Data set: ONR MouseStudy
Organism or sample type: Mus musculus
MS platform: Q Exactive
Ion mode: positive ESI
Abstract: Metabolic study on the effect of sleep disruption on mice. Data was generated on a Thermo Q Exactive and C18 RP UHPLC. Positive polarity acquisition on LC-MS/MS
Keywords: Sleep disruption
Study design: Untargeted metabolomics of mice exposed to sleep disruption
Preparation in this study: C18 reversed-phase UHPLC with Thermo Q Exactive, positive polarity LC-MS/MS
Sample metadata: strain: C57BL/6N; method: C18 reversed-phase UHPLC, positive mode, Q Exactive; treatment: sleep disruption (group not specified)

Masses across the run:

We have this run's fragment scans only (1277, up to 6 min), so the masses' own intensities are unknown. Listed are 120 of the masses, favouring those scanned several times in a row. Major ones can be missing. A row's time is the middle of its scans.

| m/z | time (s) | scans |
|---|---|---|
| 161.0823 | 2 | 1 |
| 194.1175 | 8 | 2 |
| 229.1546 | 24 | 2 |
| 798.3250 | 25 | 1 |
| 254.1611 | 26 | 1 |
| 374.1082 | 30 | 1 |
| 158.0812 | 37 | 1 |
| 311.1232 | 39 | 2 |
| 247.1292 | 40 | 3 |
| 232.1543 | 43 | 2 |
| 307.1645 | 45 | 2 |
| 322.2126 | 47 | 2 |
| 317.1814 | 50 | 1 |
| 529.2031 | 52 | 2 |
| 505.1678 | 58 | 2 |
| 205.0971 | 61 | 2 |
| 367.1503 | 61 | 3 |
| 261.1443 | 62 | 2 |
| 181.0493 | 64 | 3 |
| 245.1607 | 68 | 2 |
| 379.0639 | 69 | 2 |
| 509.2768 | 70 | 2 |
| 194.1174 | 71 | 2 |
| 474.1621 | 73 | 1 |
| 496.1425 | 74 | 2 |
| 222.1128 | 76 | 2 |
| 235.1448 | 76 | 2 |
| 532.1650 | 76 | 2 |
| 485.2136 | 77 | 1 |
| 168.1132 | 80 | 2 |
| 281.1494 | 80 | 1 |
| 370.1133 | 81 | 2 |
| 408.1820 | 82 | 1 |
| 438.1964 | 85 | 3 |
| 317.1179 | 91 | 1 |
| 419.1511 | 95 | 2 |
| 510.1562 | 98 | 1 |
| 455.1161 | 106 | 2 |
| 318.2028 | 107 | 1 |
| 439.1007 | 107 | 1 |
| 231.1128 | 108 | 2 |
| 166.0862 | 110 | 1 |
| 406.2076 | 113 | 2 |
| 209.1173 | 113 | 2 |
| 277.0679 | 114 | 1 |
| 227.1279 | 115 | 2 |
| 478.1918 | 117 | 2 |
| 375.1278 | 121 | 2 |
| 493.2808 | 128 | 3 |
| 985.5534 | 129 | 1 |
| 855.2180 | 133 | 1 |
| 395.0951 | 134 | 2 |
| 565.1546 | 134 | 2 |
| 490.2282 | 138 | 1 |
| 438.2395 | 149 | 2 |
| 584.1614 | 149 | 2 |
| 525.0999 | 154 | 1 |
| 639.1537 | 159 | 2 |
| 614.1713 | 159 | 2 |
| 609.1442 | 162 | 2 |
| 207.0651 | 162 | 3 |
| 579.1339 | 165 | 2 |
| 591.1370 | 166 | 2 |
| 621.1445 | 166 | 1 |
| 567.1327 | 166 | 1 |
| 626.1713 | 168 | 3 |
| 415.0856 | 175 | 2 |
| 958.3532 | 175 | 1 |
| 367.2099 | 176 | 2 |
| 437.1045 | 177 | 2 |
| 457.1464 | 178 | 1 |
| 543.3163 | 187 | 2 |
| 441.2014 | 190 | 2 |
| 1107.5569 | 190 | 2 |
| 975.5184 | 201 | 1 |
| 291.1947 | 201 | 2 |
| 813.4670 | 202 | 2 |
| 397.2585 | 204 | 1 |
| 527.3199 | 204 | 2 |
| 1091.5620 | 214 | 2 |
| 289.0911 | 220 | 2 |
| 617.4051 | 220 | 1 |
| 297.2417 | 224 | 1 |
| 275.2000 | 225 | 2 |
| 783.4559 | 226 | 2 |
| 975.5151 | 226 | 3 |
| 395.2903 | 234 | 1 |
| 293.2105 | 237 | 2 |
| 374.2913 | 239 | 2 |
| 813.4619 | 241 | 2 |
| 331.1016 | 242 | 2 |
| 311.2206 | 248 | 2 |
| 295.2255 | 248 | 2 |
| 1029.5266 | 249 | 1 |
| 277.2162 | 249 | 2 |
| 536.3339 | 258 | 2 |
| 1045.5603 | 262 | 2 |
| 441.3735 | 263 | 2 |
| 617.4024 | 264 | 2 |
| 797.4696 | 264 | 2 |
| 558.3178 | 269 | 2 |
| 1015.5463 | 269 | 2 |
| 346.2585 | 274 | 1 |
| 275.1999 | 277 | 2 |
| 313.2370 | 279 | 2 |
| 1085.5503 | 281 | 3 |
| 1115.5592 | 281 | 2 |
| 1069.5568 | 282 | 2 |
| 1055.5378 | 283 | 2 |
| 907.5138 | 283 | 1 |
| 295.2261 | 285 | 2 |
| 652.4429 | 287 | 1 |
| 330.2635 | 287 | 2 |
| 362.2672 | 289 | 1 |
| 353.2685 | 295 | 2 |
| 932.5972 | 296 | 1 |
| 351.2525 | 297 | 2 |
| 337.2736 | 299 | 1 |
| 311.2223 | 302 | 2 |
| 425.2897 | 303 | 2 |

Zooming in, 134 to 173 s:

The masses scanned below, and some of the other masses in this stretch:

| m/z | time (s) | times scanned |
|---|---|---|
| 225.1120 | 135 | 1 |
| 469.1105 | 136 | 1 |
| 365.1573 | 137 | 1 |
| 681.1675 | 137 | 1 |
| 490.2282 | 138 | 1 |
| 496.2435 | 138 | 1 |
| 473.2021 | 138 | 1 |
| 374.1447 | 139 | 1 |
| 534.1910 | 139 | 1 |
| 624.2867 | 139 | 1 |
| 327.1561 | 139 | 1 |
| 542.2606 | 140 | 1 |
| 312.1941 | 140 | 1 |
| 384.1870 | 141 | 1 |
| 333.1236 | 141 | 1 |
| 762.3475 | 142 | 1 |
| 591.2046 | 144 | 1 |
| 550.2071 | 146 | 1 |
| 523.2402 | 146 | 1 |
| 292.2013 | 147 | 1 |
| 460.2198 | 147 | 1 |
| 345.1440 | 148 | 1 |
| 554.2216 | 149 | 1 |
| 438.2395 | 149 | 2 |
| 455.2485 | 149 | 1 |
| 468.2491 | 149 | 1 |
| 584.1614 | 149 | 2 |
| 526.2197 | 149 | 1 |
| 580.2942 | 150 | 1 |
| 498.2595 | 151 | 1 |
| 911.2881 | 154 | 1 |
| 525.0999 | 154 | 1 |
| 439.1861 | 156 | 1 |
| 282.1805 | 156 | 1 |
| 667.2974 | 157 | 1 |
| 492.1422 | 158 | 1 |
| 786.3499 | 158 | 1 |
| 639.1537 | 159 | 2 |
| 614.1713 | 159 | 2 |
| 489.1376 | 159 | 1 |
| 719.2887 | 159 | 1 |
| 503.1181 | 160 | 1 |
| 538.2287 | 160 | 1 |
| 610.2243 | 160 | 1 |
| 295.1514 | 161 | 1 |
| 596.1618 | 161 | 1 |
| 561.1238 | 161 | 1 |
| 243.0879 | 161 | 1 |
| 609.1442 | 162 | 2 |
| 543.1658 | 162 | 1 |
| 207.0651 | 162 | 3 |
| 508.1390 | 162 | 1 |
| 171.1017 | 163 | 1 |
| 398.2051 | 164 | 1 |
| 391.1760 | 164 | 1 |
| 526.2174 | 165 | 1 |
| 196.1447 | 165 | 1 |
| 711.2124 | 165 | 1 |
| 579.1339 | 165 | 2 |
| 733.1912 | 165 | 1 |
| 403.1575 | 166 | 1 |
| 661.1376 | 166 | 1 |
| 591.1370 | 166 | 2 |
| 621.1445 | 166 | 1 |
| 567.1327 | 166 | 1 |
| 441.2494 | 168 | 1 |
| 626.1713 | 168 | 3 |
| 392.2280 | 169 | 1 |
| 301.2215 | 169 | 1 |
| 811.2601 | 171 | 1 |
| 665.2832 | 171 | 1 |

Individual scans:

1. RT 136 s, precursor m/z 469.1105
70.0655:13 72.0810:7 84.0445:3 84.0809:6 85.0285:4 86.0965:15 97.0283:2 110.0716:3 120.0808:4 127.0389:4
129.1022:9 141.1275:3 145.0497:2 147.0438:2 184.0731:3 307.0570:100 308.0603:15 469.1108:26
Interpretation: Precursor loses C6H10O5 to 307.0570. By mass alone: 86.0965 C5H12N+, 84.0809 C5H10N+, 72.0810 C4H10N+, 70.0655 C4H8N+.

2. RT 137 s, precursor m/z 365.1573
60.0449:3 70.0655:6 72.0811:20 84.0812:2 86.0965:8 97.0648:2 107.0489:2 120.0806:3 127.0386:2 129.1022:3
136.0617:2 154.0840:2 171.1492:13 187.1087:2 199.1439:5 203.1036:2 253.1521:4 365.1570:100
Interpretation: By mass alone: 120.0806 C8H10N+, 86.0965 C5H12N+, 84.0812 C5H10N+, 72.0811 C4H10N+, 70.0655 C4H8N+, 60.0449 C2H6NO+. Commonly read as 120.0806 (phenylalanine immonium), 86.0965 (leucine or isoleucine immonium), 70.0655 (proline immonium), though other structures fit.

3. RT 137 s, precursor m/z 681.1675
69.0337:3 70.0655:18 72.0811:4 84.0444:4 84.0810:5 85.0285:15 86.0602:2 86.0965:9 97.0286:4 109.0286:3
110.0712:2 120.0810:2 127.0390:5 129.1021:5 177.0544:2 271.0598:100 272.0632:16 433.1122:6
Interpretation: By mass alone: 86.0965 C5H12N+, 85.0285 C4H5O2+, 70.0655 C4H8N+. Commonly read as 70.0655 (proline immonium), though other structures fit.

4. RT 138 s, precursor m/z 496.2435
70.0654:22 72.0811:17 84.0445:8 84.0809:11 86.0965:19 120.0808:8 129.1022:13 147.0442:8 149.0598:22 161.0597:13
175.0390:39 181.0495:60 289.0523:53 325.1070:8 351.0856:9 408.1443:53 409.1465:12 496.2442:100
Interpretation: Ion C27H34N3O6+, likely [M+H]+ of C27H33N3O6; structure open. This scan alone may not settle the call.
Peak assignments: m/z 70.0654 C4H8N+ | m/z 72.0811 C4H10N+ | m/z 84.0445 C4H6NO+ | m/z 84.0809 C5H10N+ | m/z 86.0965 C5H12N+ | m/z 120.0808 C8H10N+ | m/z 129.1022 C6H13N2O+ | m/z 147.0442 C9H7O2+ | m/z 149.0598 C9H9O2+ | m/z 161.0597 C10H9O2+ | m/z 175.0390 C10H7O3+ | m/z 181.0495 C9H9O4+ | m/z 325.1070 C19H17O5+ loss of C8H17N3O | m/z 351.0856 C20H15O6+ loss of C7H19N3 | m/z 408.1443 C23H22NO6+ loss of C4H12N2 | m/z 496.2442 precursor
Ranked candidates for C27H33N3O6 [M+H]+: COc1ccc2cc1Oc1cc(cc(OC)c1O)C=CC(=O)NCCCCNCCCNC(=O)C=C2, p=0.06 | COc1cc2ccc1Oc1cc(cc(OC)c1O)C=CC(=O)NCCCCNCCCNC(=O)C=C2 (in silico), p=0.04 | COc1c2ccc(c1OC)Oc1cc(ccc1O)C=CC(=O)NCCCNCCCCNC(=O)C=C2, p=0.03 | not listed, p=0.87

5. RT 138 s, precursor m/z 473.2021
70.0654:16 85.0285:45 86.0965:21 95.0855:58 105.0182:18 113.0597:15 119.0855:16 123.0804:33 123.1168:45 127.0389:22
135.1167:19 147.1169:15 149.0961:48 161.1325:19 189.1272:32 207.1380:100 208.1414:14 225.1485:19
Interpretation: Precursor loses C12H20O10 to 149.0961. By mass alone: 161.1325 C12H17+, 147.1169 C11H15+, 135.1167 C10H15+, 123.1168 C9H15+, 119.0855 C9H11+, 105.0182 C3H5O4+, 95.0855 C7H11+, 86.0965 C5H12N+, 85.0285 C4H5O2+, 70.0654 C4H8N+. Commonly read as 86.0965 (leucine or isoleucine immonium), 70.0654 (proline immonium), though other structures fit.

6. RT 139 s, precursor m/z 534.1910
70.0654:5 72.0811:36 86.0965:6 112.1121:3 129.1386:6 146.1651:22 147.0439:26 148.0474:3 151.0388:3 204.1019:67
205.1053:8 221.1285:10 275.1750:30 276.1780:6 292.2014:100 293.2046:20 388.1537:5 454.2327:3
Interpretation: Ion C25H32N3O8S+, likely [M+H]+ of C25H31N3O8S; structure open. Class: Organic sulfuric acids and derivatives.
Peak assignments: m/z 70.0654 C4H8N+ | m/z 72.0811 C4H10N+ | m/z 86.0965 C5H12N+ | m/z 129.1386 C7H17N2+ | m/z 146.1651 C7H20N3+ | m/z 147.0439 C9H7O2+ | m/z 204.1019 C12H14NO2+ | m/z 221.1285 C12H17N2O2+ | m/z 275.1750 C16H23N2O2+ | m/z 292.2014 C16H26N3O2+
Ranked candidates for C25H31N3O8S [M+H]+: O=C(C=Cc1ccc(O)cc1)NCCCCNCCCNC(=O)C=Cc1ccc(O)c(OS(=O)(=O)O)c1 (in silico), p=0.12 | O=C(C=Cc1ccc(O)cc1)NCCCCNCCCNC(=O)C=Cc1ccc(OS(=O)(=O)O)c(O)c1 (in silico), p=0.05 | not listed, p=0.83

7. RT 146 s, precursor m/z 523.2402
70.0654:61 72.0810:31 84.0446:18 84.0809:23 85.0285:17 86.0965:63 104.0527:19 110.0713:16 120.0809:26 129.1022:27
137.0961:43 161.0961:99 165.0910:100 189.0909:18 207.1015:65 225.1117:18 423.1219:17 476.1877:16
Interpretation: By mass alone: 120.0809 C8H10N+, 86.0965 C5H12N+, 85.0285 C4H5O2+, 84.0809 C5H10N+, 84.0446 C4H6NO+, 72.0810 C4H10N+, 70.0654 C4H8N+. Commonly read as 120.0809 (phenylalanine immonium), 86.0965 (leucine or isoleucine immonium), 84.0809 (lysine or pipecolate immonium), though other structures fit.

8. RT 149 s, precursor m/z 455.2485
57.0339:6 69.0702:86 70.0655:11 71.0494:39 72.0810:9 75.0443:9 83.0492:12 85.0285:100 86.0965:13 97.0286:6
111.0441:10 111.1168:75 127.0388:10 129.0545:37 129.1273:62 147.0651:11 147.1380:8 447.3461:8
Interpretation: By mass alone: 147.1380 C8H19O2+, 111.1168 C8H15+, 97.0286 C5H5O2+, 86.0965 C5H12N+, 85.0285 C4H5O2+, 75.0443 C3H7O2+, 72.0810 C4H10N+, 71.0494 C4H7O+, 70.0655 C4H8N+, 69.0702 C5H9+, 57.0339 C3H5O+.

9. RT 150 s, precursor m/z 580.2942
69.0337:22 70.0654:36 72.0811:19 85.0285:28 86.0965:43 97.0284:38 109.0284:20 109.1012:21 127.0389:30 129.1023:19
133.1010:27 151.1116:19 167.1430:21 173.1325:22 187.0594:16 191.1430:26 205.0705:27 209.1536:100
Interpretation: Ion formula C26H46NO13+; adduct and structure open.
Peak assignments: m/z 69.0337 C4H5O+ | m/z 85.0285 C4H5O2+ | m/z 97.0284 C5H5O2+ | m/z 109.0284 C6H5O2+ | m/z 109.1012 C8H13+ | m/z 127.0389 C6H7O3+ | m/z 133.1010 C10H13+ | m/z 151.1116 C10H15O+ | m/z 167.1430 C11H19O+ | m/z 173.1325 C13H17+ | m/z 187.0594 C8H11O5+ | m/z 191.1430 C13H19O+ | m/z 205.0705 C8H13O6+ | m/z 209.1536 C13H21O2+

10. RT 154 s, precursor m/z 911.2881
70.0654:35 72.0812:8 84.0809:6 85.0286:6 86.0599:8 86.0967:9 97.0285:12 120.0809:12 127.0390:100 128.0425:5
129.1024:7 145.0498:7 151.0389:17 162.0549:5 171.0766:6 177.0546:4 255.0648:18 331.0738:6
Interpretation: By mass alone: 129.1024 C6H13N2O+, 120.0809 C8H10N+, 97.0285 C5H5O2+, 86.0967 C5H12N+, 86.0599 C4H8NO+, 85.0286 C4H5O2+, 84.0809 C5H10N+, 72.0812 C4H10N+, 70.0654 C4H8N+. Commonly read as 70.0654 (proline immonium), though other structures fit.

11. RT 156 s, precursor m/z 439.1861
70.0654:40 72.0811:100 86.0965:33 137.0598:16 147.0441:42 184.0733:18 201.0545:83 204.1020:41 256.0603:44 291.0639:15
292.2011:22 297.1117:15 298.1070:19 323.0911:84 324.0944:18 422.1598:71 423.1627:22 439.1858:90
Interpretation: Tentative composition C24H27N2O6+.
Peak assignments: m/z 70.0654 C4H8N+ | m/z 72.0811 C4H10N+ | m/z 86.0965 C5H12N+ | m/z 137.0598 C8H9O2+ | m/z 147.0441 C9H7O2+ | m/z 201.0545 C12H9O3+ | m/z 204.1020 C12H14NO2+ | m/z 256.0603 C14H10NO4+ loss of C10H17NO2 | m/z 291.0639 C18H11O4+ loss of C6H16N2O2 | m/z 297.1117 C18H17O4+ loss of C6H10N2O2 | m/z 298.1070 C17H16NO4+ loss of C7H11NO2 | m/z 323.0911 C19H15O5+ loss of C5H12N2O | m/z 422.1598 C24H24NO6+ loss of NH3 | m/z 439.1858 precursor

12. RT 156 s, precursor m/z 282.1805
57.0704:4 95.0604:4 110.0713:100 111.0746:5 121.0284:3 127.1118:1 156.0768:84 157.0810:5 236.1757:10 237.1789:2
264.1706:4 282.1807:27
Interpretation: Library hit: CCCCCCCC(=O)NC(Cc1c[nH]cn1)C(=O)O; C14H23N3O3; [M+H]+. Could also be His-C8:0 (CCCCCCCC(=O)NC(Cc1ncc[nH]1)C(=O)O).
Peak assignments: m/z 95.0604 C5H7N2+ loss of C9H17NO3 | m/z 110.0713 C5H8N3+ loss of C9H16O3 | m/z 156.0768 C6H10N3O2+ loss of C8H14O | m/z 236.1757 C13H22N3O+ loss of CH2O2 | m/z 264.1706 C14H22N3O2+ loss of H2O | m/z 282.1807 precursor

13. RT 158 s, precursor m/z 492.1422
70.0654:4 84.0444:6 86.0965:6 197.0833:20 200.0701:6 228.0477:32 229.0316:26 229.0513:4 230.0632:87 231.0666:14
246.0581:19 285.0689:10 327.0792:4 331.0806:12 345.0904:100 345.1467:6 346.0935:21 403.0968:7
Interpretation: By mass alone: 86.0965 C5H12N+, 84.0444 C4H6NO+.

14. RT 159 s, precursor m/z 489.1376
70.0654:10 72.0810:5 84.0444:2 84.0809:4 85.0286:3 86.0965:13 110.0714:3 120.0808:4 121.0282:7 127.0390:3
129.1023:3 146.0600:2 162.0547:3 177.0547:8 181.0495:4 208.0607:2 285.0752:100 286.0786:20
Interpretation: By mass alone: 86.0965 C5H12N+, 70.0654 C4H8N+.

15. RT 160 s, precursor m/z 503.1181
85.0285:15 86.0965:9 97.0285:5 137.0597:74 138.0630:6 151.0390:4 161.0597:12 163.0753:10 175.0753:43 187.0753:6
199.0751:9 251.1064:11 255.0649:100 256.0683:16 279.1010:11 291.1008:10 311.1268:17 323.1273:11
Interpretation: Ion C24H23O12+, likely [M+H]+ of C24H22O12; structure open.
Peak assignments: m/z 85.0285 C4H5O2+ | m/z 97.0285 C5H5O2+ | m/z 137.0597 C8H9O2+ | m/z 151.0390 C8H7O3+ | m/z 161.0597 C10H9O2+ | m/z 163.0753 C10H11O2+ | m/z 175.0753 C11H11O2+ | m/z 187.0753 C12H11O2+ | m/z 199.0751 C13H11O2+ | m/z 251.1064 C17H15O2+ | m/z 255.0649 C15H11O4+ | m/z 279.1010 C18H15O3+ | m/z 291.1008 C19H15O3+ | m/z 311.1268 C19H19O4+ loss of C5H4O8 | m/z 323.1273 C20H19O4+ loss of C4H4O8

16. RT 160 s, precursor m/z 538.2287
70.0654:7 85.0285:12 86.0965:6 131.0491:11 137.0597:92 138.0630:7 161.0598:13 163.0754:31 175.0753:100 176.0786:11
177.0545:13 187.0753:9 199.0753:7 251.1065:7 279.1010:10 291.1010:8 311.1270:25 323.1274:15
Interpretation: Ion formula C26H36NO11+; adduct and structure open. Class: 2-arylbenzofuran flavonoids.
Peak assignments: m/z 85.0285 C4H5O2+ | m/z 131.0491 C9H7O+ | m/z 137.0597 C8H9O2+ | m/z 161.0598 C10H9O2+ | m/z 163.0754 C10H11O2+ | m/z 175.0753 C11H11O2+ | m/z 177.0545 C10H9O3+ | m/z 187.0753 C12H11O2+ | m/z 199.0753 C13H11O2+ | m/z 251.1065 C17H15O2+ | m/z 279.1010 C18H15O3+ | m/z 291.1010 C19H15O3+ | m/z 311.1270 C19H19O4+

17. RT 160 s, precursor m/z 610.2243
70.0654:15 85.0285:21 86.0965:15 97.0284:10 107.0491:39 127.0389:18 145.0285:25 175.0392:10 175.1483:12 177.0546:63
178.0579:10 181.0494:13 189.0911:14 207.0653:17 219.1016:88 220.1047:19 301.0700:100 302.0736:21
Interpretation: By mass alone: 86.0965 C5H12N+, 85.0285 C4H5O2+, 70.0654 C4H8N+. Ranked ion formulas (unconfirmed): C27H36N3O13+ 0.12.

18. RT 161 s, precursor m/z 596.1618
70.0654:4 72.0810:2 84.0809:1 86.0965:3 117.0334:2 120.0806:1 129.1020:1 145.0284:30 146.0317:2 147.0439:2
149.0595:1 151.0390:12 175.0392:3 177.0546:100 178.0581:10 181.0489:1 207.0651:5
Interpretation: Ion formula C26H30NO15+; adduct and structure open.
Peak assignments: m/z 145.0284 C9H5O2+ | m/z 151.0390 C8H7O3+ | m/z 177.0546 C10H9O3+ | m/z 207.0651 C11H11O4+

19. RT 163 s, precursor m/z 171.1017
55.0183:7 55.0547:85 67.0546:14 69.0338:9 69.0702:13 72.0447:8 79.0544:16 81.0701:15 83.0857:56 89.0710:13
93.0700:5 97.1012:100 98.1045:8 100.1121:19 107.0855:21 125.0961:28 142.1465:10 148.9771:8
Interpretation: Ion formula C9H15O3+; adduct and structure open. Class: Lactones.
Peak assignments: m/z 55.0183 C3H3O+ loss of C6H12O2 | m/z 55.0547 C4H7+ loss of C5H8O3 | m/z 67.0546 C5H7+ loss of C4H8O3 | m/z 69.0338 C4H5O+ loss of C5H10O2 | m/z 69.0702 C5H9+ loss of C4H6O3 | m/z 79.0544 C6H7+ loss of C3H8O3 | m/z 81.0701 C6H9+ loss of C3H6O3 | m/z 83.0857 C6H11+ loss of C3H4O3 | m/z 93.0700 C7H9+ loss of C2H6O3 | m/z 97.1012 C7H13+ loss of C2H2O3 | m/z 107.0855 C8H11+ loss of CH2O2 + H2O | m/z 125.0961 C8H13O+ loss of CH2O2

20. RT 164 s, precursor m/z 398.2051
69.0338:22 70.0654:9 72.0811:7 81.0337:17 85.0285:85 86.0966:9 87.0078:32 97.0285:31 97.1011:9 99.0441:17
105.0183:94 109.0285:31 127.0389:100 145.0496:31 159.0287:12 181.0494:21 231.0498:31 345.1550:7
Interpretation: By mass alone: 105.0183 C3H5O4+, 97.1011 C7H13+, 87.0078 C3H3O3+, 86.0966 C5H12N+, 85.0285 C4H5O2+, 81.0337 C5H5O+, 72.0811 C4H10N+, 70.0654 C4H8N+, 69.0338 C4H5O+.

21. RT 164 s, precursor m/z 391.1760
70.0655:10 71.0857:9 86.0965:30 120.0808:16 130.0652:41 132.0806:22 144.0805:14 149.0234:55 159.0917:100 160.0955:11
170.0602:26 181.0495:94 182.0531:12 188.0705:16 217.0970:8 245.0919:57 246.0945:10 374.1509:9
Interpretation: Likely H-trp-trp-oh, NC(Cc1c[nH]c2ccccc12)C(=O)NC(Cc1c[nH]c2ccccc12)C(=O)O or a close isomer (C22H22N4O3, [M+H]+).
Peak assignments: m/z 70.0655 C4H8N+ | m/z 71.0857 C5H11+ | m/z 86.0965 C5H12N+ | m/z 120.0808 C8H10N+ | m/z 130.0652 C9H8N+ | m/z 132.0806 C9H10N+ | m/z 144.0805 C10H10N+ | m/z 149.0234 C8H5O3+ | m/z 159.0917 C10H11N2+ | m/z 170.0602 C11H8NO+ | m/z 188.0705 C11H10NO2+ | m/z 217.0970 C12H13N2O2+ loss of C10H10N2O | m/z 245.0919 C13H13N2O3+ loss of C9H10N2 | m/z 374.1509 C22H20N3O3+ loss of NH3

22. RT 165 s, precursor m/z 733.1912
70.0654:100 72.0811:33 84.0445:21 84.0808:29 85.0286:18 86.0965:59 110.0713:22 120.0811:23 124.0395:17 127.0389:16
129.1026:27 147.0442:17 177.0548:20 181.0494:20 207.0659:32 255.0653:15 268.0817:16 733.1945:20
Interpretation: By mass alone: 129.1026 C6H13N2O+, 124.0395 C6H6NO2+, 120.0811 C8H10N+, 86.0965 C5H12N+, 85.0286 C4H5O2+, 84.0808 C5H10N+, 84.0445 C4H6NO+, 72.0811 C4H10N+, 70.0654 C4H8N+. Commonly read as 120.0811 (phenylalanine immonium), 86.0965 (leucine or isoleucine immonium), 84.0808 (lysine or pipecolate immonium), though other structures fit.

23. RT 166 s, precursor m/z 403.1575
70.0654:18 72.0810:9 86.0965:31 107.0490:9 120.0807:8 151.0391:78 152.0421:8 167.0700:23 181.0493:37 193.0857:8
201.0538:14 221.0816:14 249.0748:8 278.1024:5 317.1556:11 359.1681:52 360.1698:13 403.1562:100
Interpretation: Precursor loses CO2 to 359.1681. By mass alone: 120.0807 C8H10N+, 86.0965 C5H12N+, 72.0810 C4H10N+, 70.0654 C4H8N+. Commonly read as 86.0965 (leucine or isoleucine immonium), 70.0654 (proline immonium), though other structures fit.

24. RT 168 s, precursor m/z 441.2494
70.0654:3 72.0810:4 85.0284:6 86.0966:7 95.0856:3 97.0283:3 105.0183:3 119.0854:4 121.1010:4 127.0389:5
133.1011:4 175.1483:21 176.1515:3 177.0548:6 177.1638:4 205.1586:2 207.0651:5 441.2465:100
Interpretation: By mass alone: 133.1011 C10H13+, 121.1010 C9H13+, 119.0854 C9H11+, 105.0183 C3H5O4+, 95.0856 C7H11+, 86.0966 C5H12N+, 85.0284 C4H5O2+, 72.0810 C4H10N+, 70.0654 C4H8N+. Ranked ion formulas (unconfirmed): C24H33N4O4+ 0.21.

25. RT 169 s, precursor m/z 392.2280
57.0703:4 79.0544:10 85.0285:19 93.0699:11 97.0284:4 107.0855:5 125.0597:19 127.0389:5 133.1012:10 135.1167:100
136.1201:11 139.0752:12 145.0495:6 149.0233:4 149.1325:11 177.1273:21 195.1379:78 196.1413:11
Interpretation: C18H30O8, seen as [M+NH4]+. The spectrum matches 2-[2-[(Z)-pent-2-enyl]-3-[3,4,5-trihydroxy-6-(hydroxymethyl)oxan-2-yl]oxycyclopentyl]acetic acid, CCC=CCC1C(CC(=O)O)CCC1OC1OC(CO)C(O)C(O)C1O (MSI level 2). Regioisomers cannot be ruled out by MS2. Belongs to Fatty Acyls.
Peak assignments: m/z 57.0703 C4H9+ | m/z 79.0544 C6H7+ | m/z 85.0285 C4H5O2+ | m/z 93.0699 C7H9+ | m/z 97.0284 C5H5O2+ | m/z 107.0855 C8H11+ | m/z 125.0597 C7H9O2+ | m/z 127.0389 C6H7O3+ | m/z 133.1012 C10H13+ | m/z 135.1167 C10H15+ | m/z 139.0752 C8H11O2+ | m/z 145.0495 C6H9O4+ | m/z 149.1325 C11H17+ | m/z 177.1273 C12H17O+ | m/z 195.1379 C12H19O2+ loss of C6H15NO6

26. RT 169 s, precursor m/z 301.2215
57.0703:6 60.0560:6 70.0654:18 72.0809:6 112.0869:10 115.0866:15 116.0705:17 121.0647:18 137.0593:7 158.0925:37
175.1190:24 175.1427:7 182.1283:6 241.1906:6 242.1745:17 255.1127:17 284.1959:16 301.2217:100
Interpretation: Ion C14H29N4O3+, likely [M+H]+ of C14H28N4O3; structure open. Class: Carboxylic acids and derivatives.
Peak assignments: m/z 57.0703 C4H9+ | m/z 70.0654 C4H8N+ | m/z 72.0809 C4H10N+ | m/z 112.0869 C5H10N3+ loss of C9H19NO3 | m/z 115.0866 C5H11N2O+ loss of C9H18N2O2 | m/z 116.0705 C5H10NO2+ loss of C9H19N3O | m/z 121.0647 C8H9O+ | m/z 137.0593 C8H9O2+ | m/z 158.0925 C6H12N3O2+ loss of C8H17NO | m/z 175.1190 C6H15N4O2+ loss of C8H14O | m/z 182.1283 C9H16N3O+ loss of C5H13NO2 | m/z 241.1906 C13H25N2O2+ loss of CH4N2O | m/z 242.1745 C13H24NO3+ loss of CH5N3 | m/z 284.1959 C14H26N3O3+ loss of NH3 | m/z 301.2217 precursor
Ranked candidates for C14H28N4O3 [M+H]+: 5-(diaminomethylideneamino)-2-(octanoylamino)pentanoic acid, CCCCCCCC(=O)NC(CCCNC(=N)N)C(=O)O (in silico), p=0.12 | not listed, p=0.88

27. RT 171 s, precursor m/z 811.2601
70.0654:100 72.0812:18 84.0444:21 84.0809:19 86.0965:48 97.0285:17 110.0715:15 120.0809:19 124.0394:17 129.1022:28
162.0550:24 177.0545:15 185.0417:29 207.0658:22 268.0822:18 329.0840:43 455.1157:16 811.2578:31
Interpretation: By mass alone: 120.0809 C8H10N+, 86.0965 C5H12N+, 84.0809 C5H10N+, 84.0444 C4H6NO+, 72.0812 C4H10N+, 70.0654 C4H8N+. Commonly read as 120.0809 (phenylalanine immonium), 86.0965 (leucine or isoleucine immonium), 84.0809 (lysine or pipecolate immonium), though other structures fit.

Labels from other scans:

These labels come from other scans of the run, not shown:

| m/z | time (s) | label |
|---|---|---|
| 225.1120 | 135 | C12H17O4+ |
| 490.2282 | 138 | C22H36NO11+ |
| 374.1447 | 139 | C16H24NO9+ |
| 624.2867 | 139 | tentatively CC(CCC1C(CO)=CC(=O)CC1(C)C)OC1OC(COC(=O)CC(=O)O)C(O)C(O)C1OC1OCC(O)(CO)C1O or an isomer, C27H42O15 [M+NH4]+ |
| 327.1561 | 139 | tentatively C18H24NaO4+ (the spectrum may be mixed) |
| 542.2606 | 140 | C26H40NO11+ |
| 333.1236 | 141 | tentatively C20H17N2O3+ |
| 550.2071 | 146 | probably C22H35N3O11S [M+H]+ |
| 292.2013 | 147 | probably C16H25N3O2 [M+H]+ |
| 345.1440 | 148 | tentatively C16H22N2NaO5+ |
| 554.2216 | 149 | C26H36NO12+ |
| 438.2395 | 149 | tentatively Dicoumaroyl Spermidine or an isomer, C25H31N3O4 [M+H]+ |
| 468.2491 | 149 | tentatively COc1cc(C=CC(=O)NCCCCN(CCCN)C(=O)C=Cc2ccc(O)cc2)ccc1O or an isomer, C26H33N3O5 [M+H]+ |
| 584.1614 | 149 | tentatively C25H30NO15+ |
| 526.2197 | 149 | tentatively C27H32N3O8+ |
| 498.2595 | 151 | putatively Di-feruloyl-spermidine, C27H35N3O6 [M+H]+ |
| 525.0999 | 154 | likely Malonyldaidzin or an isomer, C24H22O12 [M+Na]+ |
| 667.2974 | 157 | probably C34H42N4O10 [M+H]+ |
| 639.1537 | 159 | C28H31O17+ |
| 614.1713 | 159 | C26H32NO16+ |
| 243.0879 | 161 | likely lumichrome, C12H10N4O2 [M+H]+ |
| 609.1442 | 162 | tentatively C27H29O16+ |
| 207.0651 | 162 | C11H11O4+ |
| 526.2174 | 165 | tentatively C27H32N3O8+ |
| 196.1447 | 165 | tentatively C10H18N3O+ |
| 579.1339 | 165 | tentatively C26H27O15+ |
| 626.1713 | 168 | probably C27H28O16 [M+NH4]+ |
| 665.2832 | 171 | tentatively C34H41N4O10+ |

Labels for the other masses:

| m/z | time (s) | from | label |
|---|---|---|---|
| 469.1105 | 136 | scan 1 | not assigned |
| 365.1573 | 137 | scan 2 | not assigned |
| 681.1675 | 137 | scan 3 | not assigned |
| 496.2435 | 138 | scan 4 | probably C27H33N3O6 [M+H]+ |
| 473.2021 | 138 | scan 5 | not assigned |
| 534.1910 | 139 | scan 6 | probably C25H31N3O8S [M+H]+ |
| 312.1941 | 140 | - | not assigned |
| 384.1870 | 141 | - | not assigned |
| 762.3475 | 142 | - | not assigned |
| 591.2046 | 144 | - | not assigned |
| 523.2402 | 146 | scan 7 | not assigned |
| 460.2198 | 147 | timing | probably [M+Na]+ of the molecule that gives 438.2395 (tentatively Dicoumaroyl Spermidine or an isomer) |
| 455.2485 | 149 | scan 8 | not assigned |
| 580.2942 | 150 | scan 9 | C26H46NO13+ |
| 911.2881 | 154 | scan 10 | not assigned |
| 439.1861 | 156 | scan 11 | tentatively C24H27N2O6+ |
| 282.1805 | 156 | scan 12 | putatively CCCCCCCC(=O)NC(Cc1c[nH]cn1)C(=O)O or an isomer, C14H23N3O3 [M+H]+ |
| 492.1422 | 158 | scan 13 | not assigned |
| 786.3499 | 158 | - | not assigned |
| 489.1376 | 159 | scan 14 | not assigned |
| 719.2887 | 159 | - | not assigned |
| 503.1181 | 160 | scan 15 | probably C24H22O12 [M+H]+ |
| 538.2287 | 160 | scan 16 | C26H36NO11+ |
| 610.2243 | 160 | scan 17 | not assigned |
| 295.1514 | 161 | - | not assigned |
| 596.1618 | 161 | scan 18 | C26H30NO15+ |
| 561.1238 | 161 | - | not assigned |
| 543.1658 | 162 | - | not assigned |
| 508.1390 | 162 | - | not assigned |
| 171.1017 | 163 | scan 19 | C9H15O3+ |
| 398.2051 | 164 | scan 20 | not assigned |
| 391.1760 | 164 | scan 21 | likely H-trp-trp-oh or an isomer, C22H22N4O3 [M+H]+ |
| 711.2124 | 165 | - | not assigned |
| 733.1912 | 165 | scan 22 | not assigned |
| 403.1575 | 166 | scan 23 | not assigned |
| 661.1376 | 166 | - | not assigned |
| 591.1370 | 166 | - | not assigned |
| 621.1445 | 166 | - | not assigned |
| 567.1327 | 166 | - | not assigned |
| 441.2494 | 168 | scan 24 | not assigned |
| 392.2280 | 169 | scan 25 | putatively 2-[2-[(Z)-pent-2-enyl]-3-[3,4,5-trihydroxy-6-(hydroxymethyl)oxan-2-yl]oxycyclopentyl]acetic acid or an isomer, C18H30O8 [M+NH4]+ |
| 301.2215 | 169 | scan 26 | probably C14H28N4O3 [M+H]+ |
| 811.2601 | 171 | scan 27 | not assigned |

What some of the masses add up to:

- At 149 s, 2 masses probably come from one molecule, tentatively Dicoumaroyl Spermidine or an isomer (C25H31N3O4): 438.2395 [M+H]+ and 460.2198 [M+Na]+.